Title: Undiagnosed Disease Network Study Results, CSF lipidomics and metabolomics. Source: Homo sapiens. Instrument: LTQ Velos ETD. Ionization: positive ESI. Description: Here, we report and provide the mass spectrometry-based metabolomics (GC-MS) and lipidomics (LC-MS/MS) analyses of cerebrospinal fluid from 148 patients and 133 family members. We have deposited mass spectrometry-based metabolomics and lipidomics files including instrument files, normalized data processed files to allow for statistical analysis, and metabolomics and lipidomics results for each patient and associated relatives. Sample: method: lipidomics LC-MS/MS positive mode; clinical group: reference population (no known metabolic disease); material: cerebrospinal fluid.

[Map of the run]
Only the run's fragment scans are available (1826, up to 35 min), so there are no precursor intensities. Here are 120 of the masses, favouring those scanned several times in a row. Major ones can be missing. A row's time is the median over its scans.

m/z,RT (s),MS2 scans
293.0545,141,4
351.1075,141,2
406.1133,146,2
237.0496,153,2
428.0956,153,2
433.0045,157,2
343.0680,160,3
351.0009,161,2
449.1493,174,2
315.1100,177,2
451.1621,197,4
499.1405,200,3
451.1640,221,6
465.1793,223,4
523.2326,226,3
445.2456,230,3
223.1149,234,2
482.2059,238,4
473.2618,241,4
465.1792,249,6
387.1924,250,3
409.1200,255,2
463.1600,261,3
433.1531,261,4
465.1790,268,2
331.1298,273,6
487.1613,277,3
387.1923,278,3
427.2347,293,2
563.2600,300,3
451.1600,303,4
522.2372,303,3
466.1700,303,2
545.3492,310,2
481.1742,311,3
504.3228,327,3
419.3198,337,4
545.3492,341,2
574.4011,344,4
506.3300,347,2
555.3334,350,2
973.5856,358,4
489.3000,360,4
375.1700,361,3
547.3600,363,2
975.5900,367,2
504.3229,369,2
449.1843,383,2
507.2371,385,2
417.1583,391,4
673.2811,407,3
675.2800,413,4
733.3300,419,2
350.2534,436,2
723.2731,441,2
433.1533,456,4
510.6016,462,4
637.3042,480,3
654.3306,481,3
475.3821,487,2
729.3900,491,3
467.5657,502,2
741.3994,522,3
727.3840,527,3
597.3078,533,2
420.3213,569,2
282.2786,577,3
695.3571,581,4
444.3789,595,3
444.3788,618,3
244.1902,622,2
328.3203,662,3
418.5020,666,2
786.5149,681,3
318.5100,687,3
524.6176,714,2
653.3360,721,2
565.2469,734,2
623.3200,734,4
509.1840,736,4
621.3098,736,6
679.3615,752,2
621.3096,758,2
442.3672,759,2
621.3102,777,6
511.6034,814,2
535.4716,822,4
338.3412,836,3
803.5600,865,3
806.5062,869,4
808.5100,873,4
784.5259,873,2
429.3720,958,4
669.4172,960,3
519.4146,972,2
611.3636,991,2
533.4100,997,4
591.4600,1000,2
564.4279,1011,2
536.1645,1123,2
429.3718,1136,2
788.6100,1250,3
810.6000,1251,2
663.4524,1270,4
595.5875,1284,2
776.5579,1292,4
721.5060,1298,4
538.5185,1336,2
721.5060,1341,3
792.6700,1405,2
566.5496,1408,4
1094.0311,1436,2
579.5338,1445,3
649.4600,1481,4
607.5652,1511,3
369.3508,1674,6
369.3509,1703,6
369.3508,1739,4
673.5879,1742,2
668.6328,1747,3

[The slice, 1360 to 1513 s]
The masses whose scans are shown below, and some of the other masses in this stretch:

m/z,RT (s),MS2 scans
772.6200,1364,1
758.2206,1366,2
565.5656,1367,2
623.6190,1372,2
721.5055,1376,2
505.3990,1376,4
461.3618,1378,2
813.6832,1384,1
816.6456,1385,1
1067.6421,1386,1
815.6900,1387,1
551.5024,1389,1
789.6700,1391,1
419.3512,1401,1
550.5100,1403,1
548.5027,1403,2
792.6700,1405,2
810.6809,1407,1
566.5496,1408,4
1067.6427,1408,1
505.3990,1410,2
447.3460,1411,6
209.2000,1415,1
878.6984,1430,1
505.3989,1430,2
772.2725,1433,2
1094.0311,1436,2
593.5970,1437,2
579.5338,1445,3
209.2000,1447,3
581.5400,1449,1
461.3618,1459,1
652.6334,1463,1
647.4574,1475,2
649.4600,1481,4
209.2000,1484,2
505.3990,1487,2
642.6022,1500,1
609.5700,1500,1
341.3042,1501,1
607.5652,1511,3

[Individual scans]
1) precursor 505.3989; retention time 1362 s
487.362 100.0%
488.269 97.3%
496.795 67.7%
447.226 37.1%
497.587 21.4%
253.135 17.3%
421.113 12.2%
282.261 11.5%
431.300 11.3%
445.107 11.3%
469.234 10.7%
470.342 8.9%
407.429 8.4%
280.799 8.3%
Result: Ion formula probably C30H53N2O4+. A better scan would help confirm this.

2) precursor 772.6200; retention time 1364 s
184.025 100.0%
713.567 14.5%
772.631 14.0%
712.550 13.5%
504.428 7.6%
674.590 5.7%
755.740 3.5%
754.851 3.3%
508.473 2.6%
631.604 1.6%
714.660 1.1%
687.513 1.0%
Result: Ion formula probably C44H87NO7P+. A better scan would help confirm this.

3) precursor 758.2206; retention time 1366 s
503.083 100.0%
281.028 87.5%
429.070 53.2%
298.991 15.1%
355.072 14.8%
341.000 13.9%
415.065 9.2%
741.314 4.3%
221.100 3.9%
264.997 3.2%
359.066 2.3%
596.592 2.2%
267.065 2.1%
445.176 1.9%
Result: Reads as siloxane background ion. A better scan would help confirm this.

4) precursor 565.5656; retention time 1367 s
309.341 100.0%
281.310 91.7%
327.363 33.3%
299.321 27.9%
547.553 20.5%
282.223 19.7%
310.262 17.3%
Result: The ion is C36H73N2O2+. A better scan would help confirm this.

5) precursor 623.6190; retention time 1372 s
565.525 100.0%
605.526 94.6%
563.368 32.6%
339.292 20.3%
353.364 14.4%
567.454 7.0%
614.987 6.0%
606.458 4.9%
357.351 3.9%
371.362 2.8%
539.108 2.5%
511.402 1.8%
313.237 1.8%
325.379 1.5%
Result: Reads as inorganic or metal-containing ion. A better scan would help confirm this.

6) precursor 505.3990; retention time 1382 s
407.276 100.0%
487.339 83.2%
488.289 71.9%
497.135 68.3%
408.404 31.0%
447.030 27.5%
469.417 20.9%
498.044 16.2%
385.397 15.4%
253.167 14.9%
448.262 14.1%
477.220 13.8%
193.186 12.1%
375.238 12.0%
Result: Ion formula probably C30H53N2O4+. A better scan would help confirm this.

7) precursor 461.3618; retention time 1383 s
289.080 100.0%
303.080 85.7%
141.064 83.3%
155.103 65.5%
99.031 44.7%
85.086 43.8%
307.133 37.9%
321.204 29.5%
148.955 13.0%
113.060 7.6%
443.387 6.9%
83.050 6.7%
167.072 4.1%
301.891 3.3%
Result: The ion is C29H49O4+. A better scan would help confirm this. Some main peaks are unassigned, so the spectrum may be mixed.

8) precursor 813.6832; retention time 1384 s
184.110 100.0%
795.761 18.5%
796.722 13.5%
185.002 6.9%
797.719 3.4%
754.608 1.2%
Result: Likely formula C47H93N2O6P ([M+H]+, ion C47H94N2O6P+).
Peak formulas, by exact mass:
  184.110 C6H19NO3P+

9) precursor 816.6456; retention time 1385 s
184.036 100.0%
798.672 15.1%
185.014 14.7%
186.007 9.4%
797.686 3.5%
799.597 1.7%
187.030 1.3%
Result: Ion formula probably C46H91NO8P+. A better scan would help confirm this.
Peak formulas, by exact mass:
  184.036 C4H11NO5P+

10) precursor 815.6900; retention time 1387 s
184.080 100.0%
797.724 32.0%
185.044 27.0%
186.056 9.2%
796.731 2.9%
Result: Ion formula probably C47H94N2O6P+. What was isolated is the M+2 isotope of that ion.

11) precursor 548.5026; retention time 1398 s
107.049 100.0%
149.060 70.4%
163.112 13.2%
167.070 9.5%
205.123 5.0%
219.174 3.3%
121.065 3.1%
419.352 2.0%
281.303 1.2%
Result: [M+NH4]+ of C35H62O3; probably Irganox 1076, CCCCCCCCCCCCCCCCCCOC(=O)CCc1cc(C(C)(C)C)c(O)c(C(C)(C)C)c1 or a near isomer.
Peak formulas, by exact mass:
  107.049 C7H7O+
  149.060 C9H9O2+
  163.112 C11H15O+
  167.070 C9H11O3+
  205.123 C13H17O2+

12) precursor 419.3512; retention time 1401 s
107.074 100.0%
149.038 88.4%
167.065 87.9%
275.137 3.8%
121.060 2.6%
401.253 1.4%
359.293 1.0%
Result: Ion formula probably C27H47O3+. A better scan would help confirm this. Some main peaks are unassigned, so the spectrum may be mixed.

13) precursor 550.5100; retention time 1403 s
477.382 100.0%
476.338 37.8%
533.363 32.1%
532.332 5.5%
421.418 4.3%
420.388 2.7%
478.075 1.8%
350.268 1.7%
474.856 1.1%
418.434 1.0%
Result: Ion formula probably C35H66NO3+. What was isolated is the M+2 isotope of that ion.

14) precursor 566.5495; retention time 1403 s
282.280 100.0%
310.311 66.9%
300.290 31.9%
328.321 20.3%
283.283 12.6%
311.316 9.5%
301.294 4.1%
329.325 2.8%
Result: Likely formula C36H71NO3 ([M+H]+, ion C36H72NO3+). Likely class: Fatty Acyls.
Peak formulas, by exact mass:
  282.280 C18H36NO+
  300.290 C18H38NO2+
  310.311 C20H40NO+
  328.321 C20H42NO2+
Candidates for C36H71NO3 [M+H]+, with the chance of each:
  N-hexadecanoyl-N-(2-hydroxyethyl)octadecanamide, CCCCCCCCCCCCCCCCCC(=O)N(CCO)C(=O)CCCCCCCCCCCCCCC: 0.06
  CCCCCCCCCCCCCCCCCC(=O)NCCOC(=O)CCCCCCCCCCCCCCC (in silico): 0.03
  CCCCCCCCCCCCCCCCCC(=O)OCCNC(=O)CCCCCCCCCCCCCCC (in silico): 0.03
  none of these: 0.88

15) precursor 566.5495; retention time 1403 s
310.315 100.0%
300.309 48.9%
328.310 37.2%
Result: Ion formula probably C36H72NO3+. Some main peaks are unassigned, so the spectrum may be mixed.

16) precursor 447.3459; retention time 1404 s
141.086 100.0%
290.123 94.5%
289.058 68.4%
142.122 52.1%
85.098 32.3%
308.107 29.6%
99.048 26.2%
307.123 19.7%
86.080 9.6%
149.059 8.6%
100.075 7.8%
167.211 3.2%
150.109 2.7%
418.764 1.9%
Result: Ion formula probably C28H47O4+. Some main peaks are unassigned, so the spectrum may be mixed.

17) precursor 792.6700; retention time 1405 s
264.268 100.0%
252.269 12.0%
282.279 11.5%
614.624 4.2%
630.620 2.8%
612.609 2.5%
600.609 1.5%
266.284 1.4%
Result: Likely the lipid HexCer 42:2;O2 (C48H91NO8, [M+H-H2O]+).
Peak formulas, by exact mass:
  252.269 C17H34N+
  264.268 C18H34N+
  282.279 C18H36NO+
  614.624 C42H80NO+

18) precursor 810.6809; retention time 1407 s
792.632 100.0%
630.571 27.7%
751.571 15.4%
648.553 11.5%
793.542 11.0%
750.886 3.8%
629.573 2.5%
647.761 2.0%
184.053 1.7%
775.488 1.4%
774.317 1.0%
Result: The ion is C48H92NO8+. A better scan would help confirm this. Some main peaks are unassigned, so the spectrum may be mixed.

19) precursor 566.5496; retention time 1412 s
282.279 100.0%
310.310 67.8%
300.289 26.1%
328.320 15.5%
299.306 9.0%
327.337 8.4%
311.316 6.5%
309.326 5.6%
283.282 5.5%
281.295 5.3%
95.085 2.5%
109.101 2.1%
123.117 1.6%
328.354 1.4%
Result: Likely formula C36H71NO3 ([M+H]+, ion C36H72NO3+). Likely class: Fatty Acyls.
Peak formulas, by exact mass:
  282.279 C18H36NO+
  300.289 C18H38NO2+
  310.310 C20H40NO+
Candidates for C36H71NO3 [M+H]+, with the chance of each:
  N-hexadecanoyl-N-(2-hydroxyethyl)octadecanamide, CCCCCCCCCCCCCCCCCC(=O)N(CCO)C(=O)CCCCCCCCCCCCCCC: 0.06
  CCCCCCCCCCCCCCCCCC(=O)NCCOC(=O)CCCCCCCCCCCCCCC (in silico): 0.03
  CCCCCCCCCCCCCCCCCC(=O)OCCNC(=O)CCCCCCCCCCCCCCC (in silico): 0.03
  none of these: 0.88

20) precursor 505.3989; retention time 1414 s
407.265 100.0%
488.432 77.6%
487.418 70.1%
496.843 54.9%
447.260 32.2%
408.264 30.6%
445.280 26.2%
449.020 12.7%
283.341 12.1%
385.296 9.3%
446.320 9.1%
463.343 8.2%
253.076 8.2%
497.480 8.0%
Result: Ion formula probably C30H53N2O4+. A better scan would help confirm this. Some main peaks are unassigned, so the spectrum may be mixed.

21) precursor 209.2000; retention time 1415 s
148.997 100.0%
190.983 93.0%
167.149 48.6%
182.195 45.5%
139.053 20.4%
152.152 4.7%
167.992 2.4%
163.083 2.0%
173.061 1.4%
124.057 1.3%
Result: Ion formula probably C13H25N2+. A better scan would help confirm this. Some main peaks are unassigned, so the spectrum may be mixed.

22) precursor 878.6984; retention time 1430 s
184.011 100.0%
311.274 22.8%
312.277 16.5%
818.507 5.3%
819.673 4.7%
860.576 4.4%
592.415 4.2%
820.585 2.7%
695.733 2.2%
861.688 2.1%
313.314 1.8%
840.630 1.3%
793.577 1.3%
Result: Ion formula probably C52H97NO7P+. Some main peaks are unassigned, so the spectrum may be mixed.

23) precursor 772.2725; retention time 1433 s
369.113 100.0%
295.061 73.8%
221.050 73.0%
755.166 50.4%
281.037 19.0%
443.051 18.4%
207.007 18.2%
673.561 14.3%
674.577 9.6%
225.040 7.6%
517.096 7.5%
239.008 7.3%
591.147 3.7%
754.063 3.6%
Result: Reads as siloxane background ion. A better scan would help confirm this.

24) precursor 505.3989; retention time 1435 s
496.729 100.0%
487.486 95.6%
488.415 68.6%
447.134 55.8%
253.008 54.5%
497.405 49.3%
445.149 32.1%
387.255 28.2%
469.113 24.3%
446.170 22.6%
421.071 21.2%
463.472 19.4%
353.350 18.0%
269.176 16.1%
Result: Ion formula probably C30H53N2O4+. A better scan would help confirm this.

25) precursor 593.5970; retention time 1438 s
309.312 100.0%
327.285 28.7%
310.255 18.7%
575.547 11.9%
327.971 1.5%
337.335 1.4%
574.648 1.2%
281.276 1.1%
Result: The ion is C38H77N2O2+. A better scan would help confirm this.

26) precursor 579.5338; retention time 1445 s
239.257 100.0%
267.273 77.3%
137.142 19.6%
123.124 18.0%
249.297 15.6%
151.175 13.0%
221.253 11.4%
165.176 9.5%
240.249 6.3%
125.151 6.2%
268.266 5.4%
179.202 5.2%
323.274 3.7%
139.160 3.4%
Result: The ion is C37H71O4+. A better scan would help confirm this.

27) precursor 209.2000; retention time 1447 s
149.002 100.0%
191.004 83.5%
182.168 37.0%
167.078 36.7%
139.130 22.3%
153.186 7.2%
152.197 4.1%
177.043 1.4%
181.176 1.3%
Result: Ion formula probably C13H25N2+. A better scan would help confirm this. Some main peaks are unassigned, so the spectrum may be mixed.

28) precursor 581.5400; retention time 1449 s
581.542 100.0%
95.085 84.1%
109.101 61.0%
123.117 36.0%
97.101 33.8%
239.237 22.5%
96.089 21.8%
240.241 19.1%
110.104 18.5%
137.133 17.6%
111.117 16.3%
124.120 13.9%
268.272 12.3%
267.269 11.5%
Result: Low-mass fragments fit 137.133 C10H17+, 123.117 C9H15+, 111.117 C8H15+, 109.101 C8H13+, 97.101 C7H13+, 95.085 C7H11+. No confident formula. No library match.

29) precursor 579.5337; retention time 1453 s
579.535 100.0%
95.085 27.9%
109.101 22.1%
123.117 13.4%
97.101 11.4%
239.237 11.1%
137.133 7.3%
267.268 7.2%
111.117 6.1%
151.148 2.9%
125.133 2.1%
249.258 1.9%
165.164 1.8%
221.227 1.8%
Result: The ion is C37H71O4+.
Peak formulas, by exact mass:
  95.085 C7H11+
  97.101 C7H13+
  109.101 C8H13+
  111.117 C8H15+
  123.117 C9H15+
  125.133 C9H17+
  137.133 C10H17+
  151.148 C11H19+
  165.164 C12H21+
  221.227 C16H29+
  239.237 C16H31O+
  249.258 C18H33+
  267.268 C18H35O+
  579.535 precursor

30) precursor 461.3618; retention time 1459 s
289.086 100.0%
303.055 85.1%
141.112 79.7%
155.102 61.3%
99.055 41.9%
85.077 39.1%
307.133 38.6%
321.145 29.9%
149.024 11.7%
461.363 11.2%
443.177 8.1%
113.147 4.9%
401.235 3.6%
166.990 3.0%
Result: The ion is C29H49O4+. A better scan would help confirm this. Some main peaks are unassigned, so the spectrum may be mixed.

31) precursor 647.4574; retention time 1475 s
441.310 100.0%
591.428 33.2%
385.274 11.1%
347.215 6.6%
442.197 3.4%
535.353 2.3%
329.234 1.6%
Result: The ion is C42H64O3P+. A better scan would help confirm this.

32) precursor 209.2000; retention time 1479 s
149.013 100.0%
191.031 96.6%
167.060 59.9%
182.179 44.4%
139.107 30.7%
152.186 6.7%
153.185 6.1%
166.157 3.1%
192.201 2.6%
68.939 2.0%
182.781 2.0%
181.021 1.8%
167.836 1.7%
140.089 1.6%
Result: Ion formula probably C13H25N2+. A better scan would help confirm this. Some main peaks are unassigned, so the spectrum may be mixed.

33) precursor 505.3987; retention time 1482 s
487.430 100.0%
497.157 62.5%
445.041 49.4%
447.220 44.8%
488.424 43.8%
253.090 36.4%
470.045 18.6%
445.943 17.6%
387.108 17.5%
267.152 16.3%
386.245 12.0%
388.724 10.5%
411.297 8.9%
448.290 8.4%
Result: Ion formula probably C30H53N2O4+. A better scan would help confirm this. Some main peaks are unassigned, so the spectrum may be mixed.

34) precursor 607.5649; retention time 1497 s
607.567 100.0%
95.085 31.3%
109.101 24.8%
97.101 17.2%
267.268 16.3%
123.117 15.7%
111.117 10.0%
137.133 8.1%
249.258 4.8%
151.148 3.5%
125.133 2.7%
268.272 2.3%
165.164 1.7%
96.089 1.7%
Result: The ion is C39H75O4+. Likely class: Glycerolipids.
Peak formulas, by exact mass:
  95.085 C7H11+
  97.101 C7H13+
  109.101 C8H13+
  111.117 C8H15+
  123.117 C9H15+
  125.133 C9H17+
  137.133 C10H17+
  151.148 C11H19+
  165.164 C12H21+
  249.258 C18H33+
  267.268 C18H35O+
  607.567 precursor

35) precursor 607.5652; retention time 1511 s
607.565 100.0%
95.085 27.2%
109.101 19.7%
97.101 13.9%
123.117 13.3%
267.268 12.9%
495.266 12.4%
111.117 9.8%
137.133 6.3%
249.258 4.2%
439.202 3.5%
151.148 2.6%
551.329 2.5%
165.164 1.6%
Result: The ion is C39H75O4+.
Peak formulas, by exact mass:
  95.085 C7H11+
  97.101 C7H13+
  109.101 C8H13+
  111.117 C8H15+
  123.117 C9H15+
  137.133 C10H17+
  151.148 C11H19+
  165.164 C12H21+
  249.258 C18H33+
  267.268 C18H35O+
  607.565 precursor

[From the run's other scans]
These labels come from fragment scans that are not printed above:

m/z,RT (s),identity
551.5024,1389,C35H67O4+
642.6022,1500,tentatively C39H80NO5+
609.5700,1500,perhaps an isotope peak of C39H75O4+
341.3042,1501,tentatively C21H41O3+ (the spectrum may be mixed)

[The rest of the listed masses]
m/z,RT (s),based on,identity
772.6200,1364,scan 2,tentatively C44H87NO7P+
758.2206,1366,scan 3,probably a siloxane background ion
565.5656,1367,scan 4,probably C36H73N2O2+
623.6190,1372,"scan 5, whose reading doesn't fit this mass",unknown
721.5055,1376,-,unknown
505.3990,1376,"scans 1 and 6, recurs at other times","tentatively C30H53N2O4+ (perhaps background, or a peak's tail)"
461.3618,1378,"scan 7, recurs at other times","probably C29H49O4+ (the spectrum may be mixed) (perhaps background, or a peak's tail)"
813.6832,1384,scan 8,probably C47H93N2O6P [M+H]+
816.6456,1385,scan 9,tentatively C46H91NO8P+
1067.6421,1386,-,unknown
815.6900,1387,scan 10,perhaps an isotope peak of C47H94N2O6P+
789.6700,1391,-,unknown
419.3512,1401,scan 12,tentatively C27H47O3+ (the spectrum may be mixed)
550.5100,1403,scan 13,perhaps an isotope peak of C35H66NO3+
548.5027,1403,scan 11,"likely Irganox 1076 or an isomer, C35H62O3 [M+NH4]+, usually a lab contaminant"
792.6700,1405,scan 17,"likely HexCer 42:2;O2, C48H91NO8 [M+H-H2O]+"
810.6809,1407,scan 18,probably C48H92NO8+ (the spectrum may be mixed)
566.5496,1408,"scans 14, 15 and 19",probably C36H71NO3 [M+H]+
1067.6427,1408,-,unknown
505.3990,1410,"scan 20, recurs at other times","tentatively C30H53N2O4+ (the spectrum may be mixed) (perhaps background, or a peak's tail)"
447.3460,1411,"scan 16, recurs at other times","tentatively C28H47O4+ (the spectrum may be mixed) (perhaps background, or a peak's tail)"
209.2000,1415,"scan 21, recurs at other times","tentatively C13H25N2+ (the spectrum may be mixed) (perhaps background, or a peak's tail)"
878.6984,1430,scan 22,tentatively C52H97NO7P+ (the spectrum may be mixed)
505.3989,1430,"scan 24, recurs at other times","tentatively C30H53N2O4+ (perhaps background, or a peak's tail)"
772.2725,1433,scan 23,probably a siloxane background ion
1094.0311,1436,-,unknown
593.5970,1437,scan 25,probably C38H77N2O2+
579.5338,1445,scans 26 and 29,probably C37H71O4+
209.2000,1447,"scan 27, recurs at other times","tentatively C13H25N2+ (the spectrum may be mixed) (perhaps background, or a peak's tail)"
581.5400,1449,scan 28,unknown
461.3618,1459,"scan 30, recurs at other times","probably C29H49O4+ (the spectrum may be mixed) (perhaps background, or a peak's tail)"
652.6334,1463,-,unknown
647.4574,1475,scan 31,probably C42H64O3P+
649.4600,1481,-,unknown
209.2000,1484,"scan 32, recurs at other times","tentatively C13H25N2+ (the spectrum may be mixed) (perhaps background, or a peak's tail)"
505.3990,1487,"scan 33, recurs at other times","tentatively C30H53N2O4+ (the spectrum may be mixed) (perhaps background, or a peak's tail)"
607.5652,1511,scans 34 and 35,C39H75O4+